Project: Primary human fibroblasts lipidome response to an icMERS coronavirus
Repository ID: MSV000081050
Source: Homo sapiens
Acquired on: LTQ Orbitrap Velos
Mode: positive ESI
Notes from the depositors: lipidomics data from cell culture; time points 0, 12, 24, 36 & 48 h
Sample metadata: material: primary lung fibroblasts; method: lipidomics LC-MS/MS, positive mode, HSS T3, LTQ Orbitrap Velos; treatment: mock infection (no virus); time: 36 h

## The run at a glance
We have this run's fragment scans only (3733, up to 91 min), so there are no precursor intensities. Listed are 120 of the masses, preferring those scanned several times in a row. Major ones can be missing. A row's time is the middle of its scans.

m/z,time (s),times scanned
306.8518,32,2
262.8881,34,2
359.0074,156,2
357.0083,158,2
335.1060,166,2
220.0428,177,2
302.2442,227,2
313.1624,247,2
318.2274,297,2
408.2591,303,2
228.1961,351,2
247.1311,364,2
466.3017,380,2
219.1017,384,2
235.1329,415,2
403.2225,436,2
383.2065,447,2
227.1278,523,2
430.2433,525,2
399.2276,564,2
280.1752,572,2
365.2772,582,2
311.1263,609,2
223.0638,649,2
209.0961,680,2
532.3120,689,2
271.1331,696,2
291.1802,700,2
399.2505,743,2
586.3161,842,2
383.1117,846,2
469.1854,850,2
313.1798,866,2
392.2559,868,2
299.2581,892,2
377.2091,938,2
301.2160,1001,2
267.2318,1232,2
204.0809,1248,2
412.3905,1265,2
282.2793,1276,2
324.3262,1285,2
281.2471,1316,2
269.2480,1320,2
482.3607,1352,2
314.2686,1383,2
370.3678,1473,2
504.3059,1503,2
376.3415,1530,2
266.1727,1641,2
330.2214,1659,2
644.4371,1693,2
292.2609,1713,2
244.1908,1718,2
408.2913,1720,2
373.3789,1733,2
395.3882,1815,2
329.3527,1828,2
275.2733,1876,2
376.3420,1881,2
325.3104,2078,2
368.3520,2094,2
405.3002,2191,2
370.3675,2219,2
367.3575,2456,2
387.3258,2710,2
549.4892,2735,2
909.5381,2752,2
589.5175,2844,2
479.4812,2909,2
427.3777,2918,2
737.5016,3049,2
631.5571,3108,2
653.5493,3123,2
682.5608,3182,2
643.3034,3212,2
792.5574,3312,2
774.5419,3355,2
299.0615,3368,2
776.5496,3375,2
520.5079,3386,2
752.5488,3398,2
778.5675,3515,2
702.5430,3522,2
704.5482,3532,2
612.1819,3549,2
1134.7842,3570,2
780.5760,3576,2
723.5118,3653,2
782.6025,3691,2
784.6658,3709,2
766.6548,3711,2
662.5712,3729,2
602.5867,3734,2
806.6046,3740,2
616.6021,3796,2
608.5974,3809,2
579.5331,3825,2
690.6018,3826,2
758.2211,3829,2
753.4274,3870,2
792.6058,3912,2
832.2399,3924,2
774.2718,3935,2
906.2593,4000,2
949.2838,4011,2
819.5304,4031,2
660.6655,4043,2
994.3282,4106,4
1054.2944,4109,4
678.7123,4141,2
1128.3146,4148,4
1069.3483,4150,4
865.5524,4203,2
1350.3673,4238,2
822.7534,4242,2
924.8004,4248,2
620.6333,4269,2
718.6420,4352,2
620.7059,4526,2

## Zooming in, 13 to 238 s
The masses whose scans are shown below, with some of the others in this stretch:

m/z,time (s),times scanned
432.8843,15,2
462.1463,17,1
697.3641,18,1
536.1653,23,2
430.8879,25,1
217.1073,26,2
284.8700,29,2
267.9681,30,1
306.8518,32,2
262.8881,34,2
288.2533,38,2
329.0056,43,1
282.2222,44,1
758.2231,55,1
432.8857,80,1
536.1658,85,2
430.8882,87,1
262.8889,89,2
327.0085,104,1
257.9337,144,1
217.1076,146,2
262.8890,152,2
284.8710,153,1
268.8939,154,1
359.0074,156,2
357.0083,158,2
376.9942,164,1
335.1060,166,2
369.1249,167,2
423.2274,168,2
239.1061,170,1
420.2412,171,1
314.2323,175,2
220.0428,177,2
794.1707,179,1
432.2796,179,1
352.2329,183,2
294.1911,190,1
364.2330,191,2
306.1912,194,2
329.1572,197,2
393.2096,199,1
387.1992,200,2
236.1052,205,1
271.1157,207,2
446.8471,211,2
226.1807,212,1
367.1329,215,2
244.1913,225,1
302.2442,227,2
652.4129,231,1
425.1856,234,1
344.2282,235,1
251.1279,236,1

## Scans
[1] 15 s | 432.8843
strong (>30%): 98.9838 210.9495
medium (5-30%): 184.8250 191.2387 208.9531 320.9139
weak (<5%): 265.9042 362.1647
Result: Likely inorganic or metal-containing ion. Confidence 0.80.

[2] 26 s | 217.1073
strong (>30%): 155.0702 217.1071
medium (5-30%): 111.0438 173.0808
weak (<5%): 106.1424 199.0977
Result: Formula candidates: C10H17O5+, score 0.77. If right, neutral C10H16O5, [M+H]+. Assuming C10H17O5+: fragments: 173.0808 C8H13O4+, 155.0702 C8H11O3+, 111.0438 C6H7O2+. Precursor loses H2O to 199.0977.

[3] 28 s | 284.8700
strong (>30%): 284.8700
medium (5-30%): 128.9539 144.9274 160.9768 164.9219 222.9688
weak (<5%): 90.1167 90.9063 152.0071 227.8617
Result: Likely inorganic or metal-containing ion. Confidence 0.80.

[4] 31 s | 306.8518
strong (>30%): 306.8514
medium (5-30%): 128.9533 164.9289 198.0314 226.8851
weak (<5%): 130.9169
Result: Likely inorganic or metal-containing ion. This scan alone may not settle the call. Confidence 0.78.

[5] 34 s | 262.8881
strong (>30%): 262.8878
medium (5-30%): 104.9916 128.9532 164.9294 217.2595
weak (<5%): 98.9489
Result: Likely inorganic or metal-containing ion. Confidence 0.65.

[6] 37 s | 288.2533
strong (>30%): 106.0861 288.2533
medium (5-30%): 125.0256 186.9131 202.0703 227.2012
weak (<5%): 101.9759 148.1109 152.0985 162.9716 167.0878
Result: Likely Lauryl diethanolamide, CCCCCCCCCCCC(=O)N(CCO)CCO or a close isomer (C16H33NO3, [M+H]+). Confidence 0.77. Class: Fatty Acyls.
Annotated peaks:
  288.2533: C16H34NO3+ (precursor)
  227.2012: C14H27O2+ (C2H7NO lost)
  106.0861: C4H12NO2+ (C12H22O lost)

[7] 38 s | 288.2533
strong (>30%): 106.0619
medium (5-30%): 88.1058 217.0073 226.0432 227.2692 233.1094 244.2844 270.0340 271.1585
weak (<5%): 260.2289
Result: Ion formula C16H34NO3+; adduct and structure open. Confidence 0.93.

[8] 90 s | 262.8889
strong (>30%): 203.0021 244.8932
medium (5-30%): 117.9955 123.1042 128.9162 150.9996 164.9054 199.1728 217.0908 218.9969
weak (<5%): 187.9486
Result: Likely inorganic or metal-containing ion. This scan alone may not settle the call. Confidence 0.78.

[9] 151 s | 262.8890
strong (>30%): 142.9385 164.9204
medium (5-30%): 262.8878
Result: Likely inorganic or metal-containing ion. Confidence 0.65.

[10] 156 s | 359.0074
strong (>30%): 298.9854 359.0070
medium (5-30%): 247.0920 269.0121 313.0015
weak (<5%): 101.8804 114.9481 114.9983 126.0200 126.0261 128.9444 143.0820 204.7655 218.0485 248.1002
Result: Formula candidates: C18H13BrFO2+, score 0.12. Precursor loses CH2O2 to 313.0015, C2H4O2 to 298.9854. Low-mass fragments fit 143.0820 C6H11N2O2+.

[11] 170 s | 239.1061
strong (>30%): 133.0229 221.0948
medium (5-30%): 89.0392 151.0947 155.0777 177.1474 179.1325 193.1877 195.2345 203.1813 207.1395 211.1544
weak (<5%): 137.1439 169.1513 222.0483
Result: Precursor loses H2O to 221.0948. Low-mass fragments fit 89.0392 C7H5+.

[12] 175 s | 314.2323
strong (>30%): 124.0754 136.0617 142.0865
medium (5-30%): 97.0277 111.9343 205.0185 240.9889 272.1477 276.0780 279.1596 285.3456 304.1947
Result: Best ion formula, uncertain: C17H32NO4+.

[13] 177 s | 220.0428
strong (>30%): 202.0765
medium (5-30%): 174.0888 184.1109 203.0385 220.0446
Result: Best ion formula, uncertain: C11H10NO2S+. This scan alone may not settle the call. Some main peaks are unassigned, so the spectrum may be mixed.

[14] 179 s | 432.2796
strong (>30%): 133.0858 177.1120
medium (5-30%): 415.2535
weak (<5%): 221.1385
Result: Nonaethylene glycol, OCCOCCOCCOCCOCCOCCOCCOCCOCCO or a close isomer (C18H38O10, [M+NH4]+). Confidence 0.97.
Possible structures for C18H38O10 [M+NH4]+ (probability):
  0.46 Nonaethylene glycol, OCCOCCOCCOCCOCCOCCOCCOCCOCCO
  0.54 other
Annotated peaks:
  415.2535: C18H39O10+ (NH3 lost)
  221.1385: C10H21O5+
  177.1120: C8H17O4+
  133.0858: C6H13O3+

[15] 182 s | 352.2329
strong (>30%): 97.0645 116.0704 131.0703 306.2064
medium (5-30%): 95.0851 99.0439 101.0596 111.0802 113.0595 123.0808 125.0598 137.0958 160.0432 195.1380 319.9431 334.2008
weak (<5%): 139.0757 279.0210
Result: Ion formula C16H34NO7+; adduct and structure open. This scan alone may not settle the call. Confidence 0.94.
Annotated peaks:
  139.0757: C8H11O2+
  137.0958: C9H13O+
  131.0703: C6H11O3+
  125.0598: C7H9O2+
  123.0808: C8H11O+
  113.0595: C6H9O2+
  111.0802: C7H11O+
  101.0596: C5H9O2+
  99.0439: C5H7O2+
  97.0645: C6H9O+
  95.0851: C7H11+

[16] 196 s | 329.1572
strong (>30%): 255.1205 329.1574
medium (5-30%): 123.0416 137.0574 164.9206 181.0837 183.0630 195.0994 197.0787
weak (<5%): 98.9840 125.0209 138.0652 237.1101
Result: Best ion formula, uncertain: C14H26NaO7+. This scan alone may not settle the call. Confidence 0.68.
Annotated peaks:
  329.1574: C14H26NaO7+ (precursor)
  255.1205: C11H20NaO5+ (C3H6O2 lost)
  237.1101: C11H18NaO4+ (C3H8O3 lost)
  197.0787: C8H14NaO4+ (C6H12O3 lost)
  195.0994: C9H16NaO3+ (C5H10O4 lost)
  183.0630: C7H12NaO4+ (C7H14O3 lost)
  181.0837: C8H14NaO3+ (C6H12O4 lost)
  137.0574: C6H10NaO2+ (C8H16O5 lost)
  125.0209: C4H6NaO3+
  123.0416: C5H8NaO2+

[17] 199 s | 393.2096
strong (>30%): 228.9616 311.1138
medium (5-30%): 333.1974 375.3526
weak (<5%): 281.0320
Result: Best ion formula, uncertain: C16H34NaO9+. Another ion of the same compound would help confirm this.

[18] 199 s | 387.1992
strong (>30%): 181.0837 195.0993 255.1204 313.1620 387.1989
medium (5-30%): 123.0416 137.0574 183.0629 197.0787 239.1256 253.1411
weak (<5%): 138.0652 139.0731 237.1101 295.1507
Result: C17H32NaO8+; most likely C17H32O8 as [M+Na]+. No structure assigned. Confidence 0.86.
Annotated peaks:
  387.1989: C17H32NaO8+ (precursor)
  313.1620: C14H26NaO6+ (C3H6O2 lost)
  295.1507: C14H24NaO5+ (C3H8O3 lost)
  255.1204: C11H20NaO5+ (C6H12O3 lost)
  253.1411: C12H22NaO4+ (C5H10O4 lost)
  239.1256: C11H20NaO4+ (C6H12O4 lost)
  237.1101: C11H18NaO4+ (C6H14O4 lost)
  197.0787: C8H14NaO4+ (C9H18O4 lost)
  195.0993: C9H16NaO3+ (C8H16O5 lost)
  183.0629: C7H12NaO4+
  181.0837: C8H14NaO3+
  139.0731: C6H12NaO2+
  137.0574: C6H10NaO2+
  123.0416: C5H8NaO2+

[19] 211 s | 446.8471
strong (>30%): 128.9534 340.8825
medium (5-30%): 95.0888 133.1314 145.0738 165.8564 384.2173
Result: Likely inorganic or metal-containing ion. Confidence 0.65.

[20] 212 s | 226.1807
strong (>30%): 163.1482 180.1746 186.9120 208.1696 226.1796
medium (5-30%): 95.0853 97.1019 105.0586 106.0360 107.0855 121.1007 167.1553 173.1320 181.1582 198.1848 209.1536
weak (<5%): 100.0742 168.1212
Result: Ion formula C13H24NO2+; adduct and structure open. Confidence 1.00.
Annotated peaks:
  226.1796: C13H24NO2+ (precursor)
  209.1536: C13H21O2+ (NH3 lost)
  208.1696: C13H22NO+ (H2O lost)
  198.1848: C12H24NO+ (CO lost)
  181.1582: C12H21O+ (CH3NO lost)
  180.1746: C12H22N+ (CH2O2 lost)
  173.1320: C13H17+ (2 H2O + NH3 lost)
  163.1482: C12H19+ (CH5NO2 lost)
  121.1007: C9H13+ (C4H11NO2 lost)
  107.0855: C8H11+ (C5H13NO2 lost)
  97.1019: C7H13+ (C6H11NO2 lost)
  95.0853: C7H11+ (C6H13NO2 lost)

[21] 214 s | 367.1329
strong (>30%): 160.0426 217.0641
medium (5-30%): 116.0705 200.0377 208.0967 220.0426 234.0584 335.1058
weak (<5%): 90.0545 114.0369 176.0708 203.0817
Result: Likely COC(=O)C(NC(=O)Cc1ccccc1)C1NC(C(=O)O)C(C)(C)S1 (C17H22N2O5S, [M+H]+). Confidence 0.72.
Possible structures for C17H22N2O5S [M+H]+ (probability):
  0.72 COC(=O)C(NC(=O)Cc1ccccc1)C1NC(C(=O)O)C(C)(C)S1
  0.28 other
Annotated peaks:
  335.1058: C16H19N2O4S+ (CH4O lost)
  234.0584: C12H12NO2S+ (C5H11NO3 lost)
  220.0426: C11H10NO2S+ (C6H13NO3 lost)
  208.0967: C11H14NO3+ from *C(NC(=O)Cc1ccccc1)C(=O)OC
  203.0817: C11H11N2O2+ (C6H12O3S lost)
  200.0377: C8H10NO3S+ (C9H13NO2 lost)
  176.0708: C10H10NO2+ (C7H13NO3S lost)
  160.0426: C6H10NO2S+ from *C1NC(C(=O)O)C(C)(C)S1
  116.0705: C5H10NO2+
  114.0369: C5H8NS+
  90.0545: C3H8NO2+

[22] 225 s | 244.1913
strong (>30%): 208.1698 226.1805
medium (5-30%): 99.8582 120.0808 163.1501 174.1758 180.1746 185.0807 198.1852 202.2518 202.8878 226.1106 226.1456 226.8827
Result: Ion formula C13H26NO3+; adduct and structure open. Confidence 0.96.
Annotated peaks:
  226.1805: C13H24NO2+ (H2O lost)
  208.1698: C13H22NO+ (2 H2O lost)
  198.1852: C12H24NO+ (CH2O2 lost)
  180.1746: C12H22N+ (CH2O2 + H2O lost)
  120.0808: C8H10N+

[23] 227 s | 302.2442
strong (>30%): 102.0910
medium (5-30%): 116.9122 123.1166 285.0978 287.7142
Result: Low-mass fragments fit 123.1166 C9H15+, 102.0910 C5H12NO+.

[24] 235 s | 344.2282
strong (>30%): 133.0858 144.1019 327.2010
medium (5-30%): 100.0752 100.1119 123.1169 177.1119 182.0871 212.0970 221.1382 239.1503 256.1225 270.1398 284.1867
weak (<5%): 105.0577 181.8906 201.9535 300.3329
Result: Ion formula C14H34NO8+; adduct and structure open. Confidence 1.00.
Annotated peaks:
  327.2010: C14H31O8+ (NH3 lost)
  177.1119: C8H17O4+
  133.0858: C6H13O3+
  123.1169: C9H15+

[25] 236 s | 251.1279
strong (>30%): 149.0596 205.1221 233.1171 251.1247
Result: C14H19O4+; most likely C14H18O4 as [M+H]+. No structure assigned. Confidence 0.98.
Possible structures for C14H18O4 [M+H]+ (probability):
  0.22 5-(4-ethoxyphenyl)-3-methyl-5-oxopentanoic acid, CCOc1ccc(C(=O)CC(C)CC(=O)O)cc1
  0.17 6-(4-ethoxyphenyl)-6-oxohexanoic acid, CCOc1ccc(C(=O)CCCCC(=O)O)cc1
  0.61 other
Annotated peaks:
  251.1247: C14H19O4+ (precursor)
  233.1171: C14H17O3+ (H2O lost)
  205.1221: C13H17O2+ (CH2O2 lost)
  149.0596: C9H9O2+ (C5H10O2 lost)

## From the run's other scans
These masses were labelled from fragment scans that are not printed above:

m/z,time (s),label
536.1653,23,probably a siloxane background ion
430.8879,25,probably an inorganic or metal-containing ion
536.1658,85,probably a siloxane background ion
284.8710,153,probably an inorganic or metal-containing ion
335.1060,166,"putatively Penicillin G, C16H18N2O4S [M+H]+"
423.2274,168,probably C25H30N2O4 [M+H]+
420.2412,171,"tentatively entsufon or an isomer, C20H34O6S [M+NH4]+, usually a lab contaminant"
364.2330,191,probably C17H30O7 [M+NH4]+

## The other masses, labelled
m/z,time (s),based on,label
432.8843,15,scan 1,probably an inorganic or metal-containing ion
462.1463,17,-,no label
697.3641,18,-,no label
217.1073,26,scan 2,no label
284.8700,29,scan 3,probably an inorganic or metal-containing ion
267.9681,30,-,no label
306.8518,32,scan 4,probably an inorganic or metal-containing ion
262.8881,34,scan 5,probably an inorganic or metal-containing ion
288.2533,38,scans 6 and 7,"likely Lauryl diethanolamide or an isomer, C16H33NO3 [M+H]+, usually a lab contaminant"
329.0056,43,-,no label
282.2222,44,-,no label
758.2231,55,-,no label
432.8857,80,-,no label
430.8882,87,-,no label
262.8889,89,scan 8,probably an inorganic or metal-containing ion
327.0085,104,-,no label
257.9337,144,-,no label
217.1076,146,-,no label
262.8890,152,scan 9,probably an inorganic or metal-containing ion
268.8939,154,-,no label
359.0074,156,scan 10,no label
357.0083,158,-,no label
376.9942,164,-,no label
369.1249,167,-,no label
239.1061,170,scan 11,no label
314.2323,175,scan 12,tentatively C17H32NO4+
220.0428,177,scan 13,tentatively C11H10NO2S+ (the spectrum may be mixed)
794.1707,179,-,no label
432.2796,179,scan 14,"Nonaethylene glycol or an isomer, C18H38O10 [M+NH4]+, usually a lab contaminant"
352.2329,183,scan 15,probably C16H34NO7+
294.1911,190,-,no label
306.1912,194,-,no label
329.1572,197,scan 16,tentatively C14H26NaO7+
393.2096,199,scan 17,tentatively C16H34NaO9+
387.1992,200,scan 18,probably C17H32O8 [M+Na]+
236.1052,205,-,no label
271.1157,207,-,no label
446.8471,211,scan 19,probably an inorganic or metal-containing ion
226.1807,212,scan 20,C13H24NO2+
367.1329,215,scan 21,"likely COC(=O)C(NC(=O)Cc1ccccc1)C1NC(C(=O)O)C(C)(C)S1, C17H22N2O5S [M+H]+"
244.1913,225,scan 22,C13H26NO3+
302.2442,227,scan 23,no label
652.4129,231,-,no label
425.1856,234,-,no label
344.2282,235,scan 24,C14H34NO8+
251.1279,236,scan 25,probably C14H18O4 [M+H]+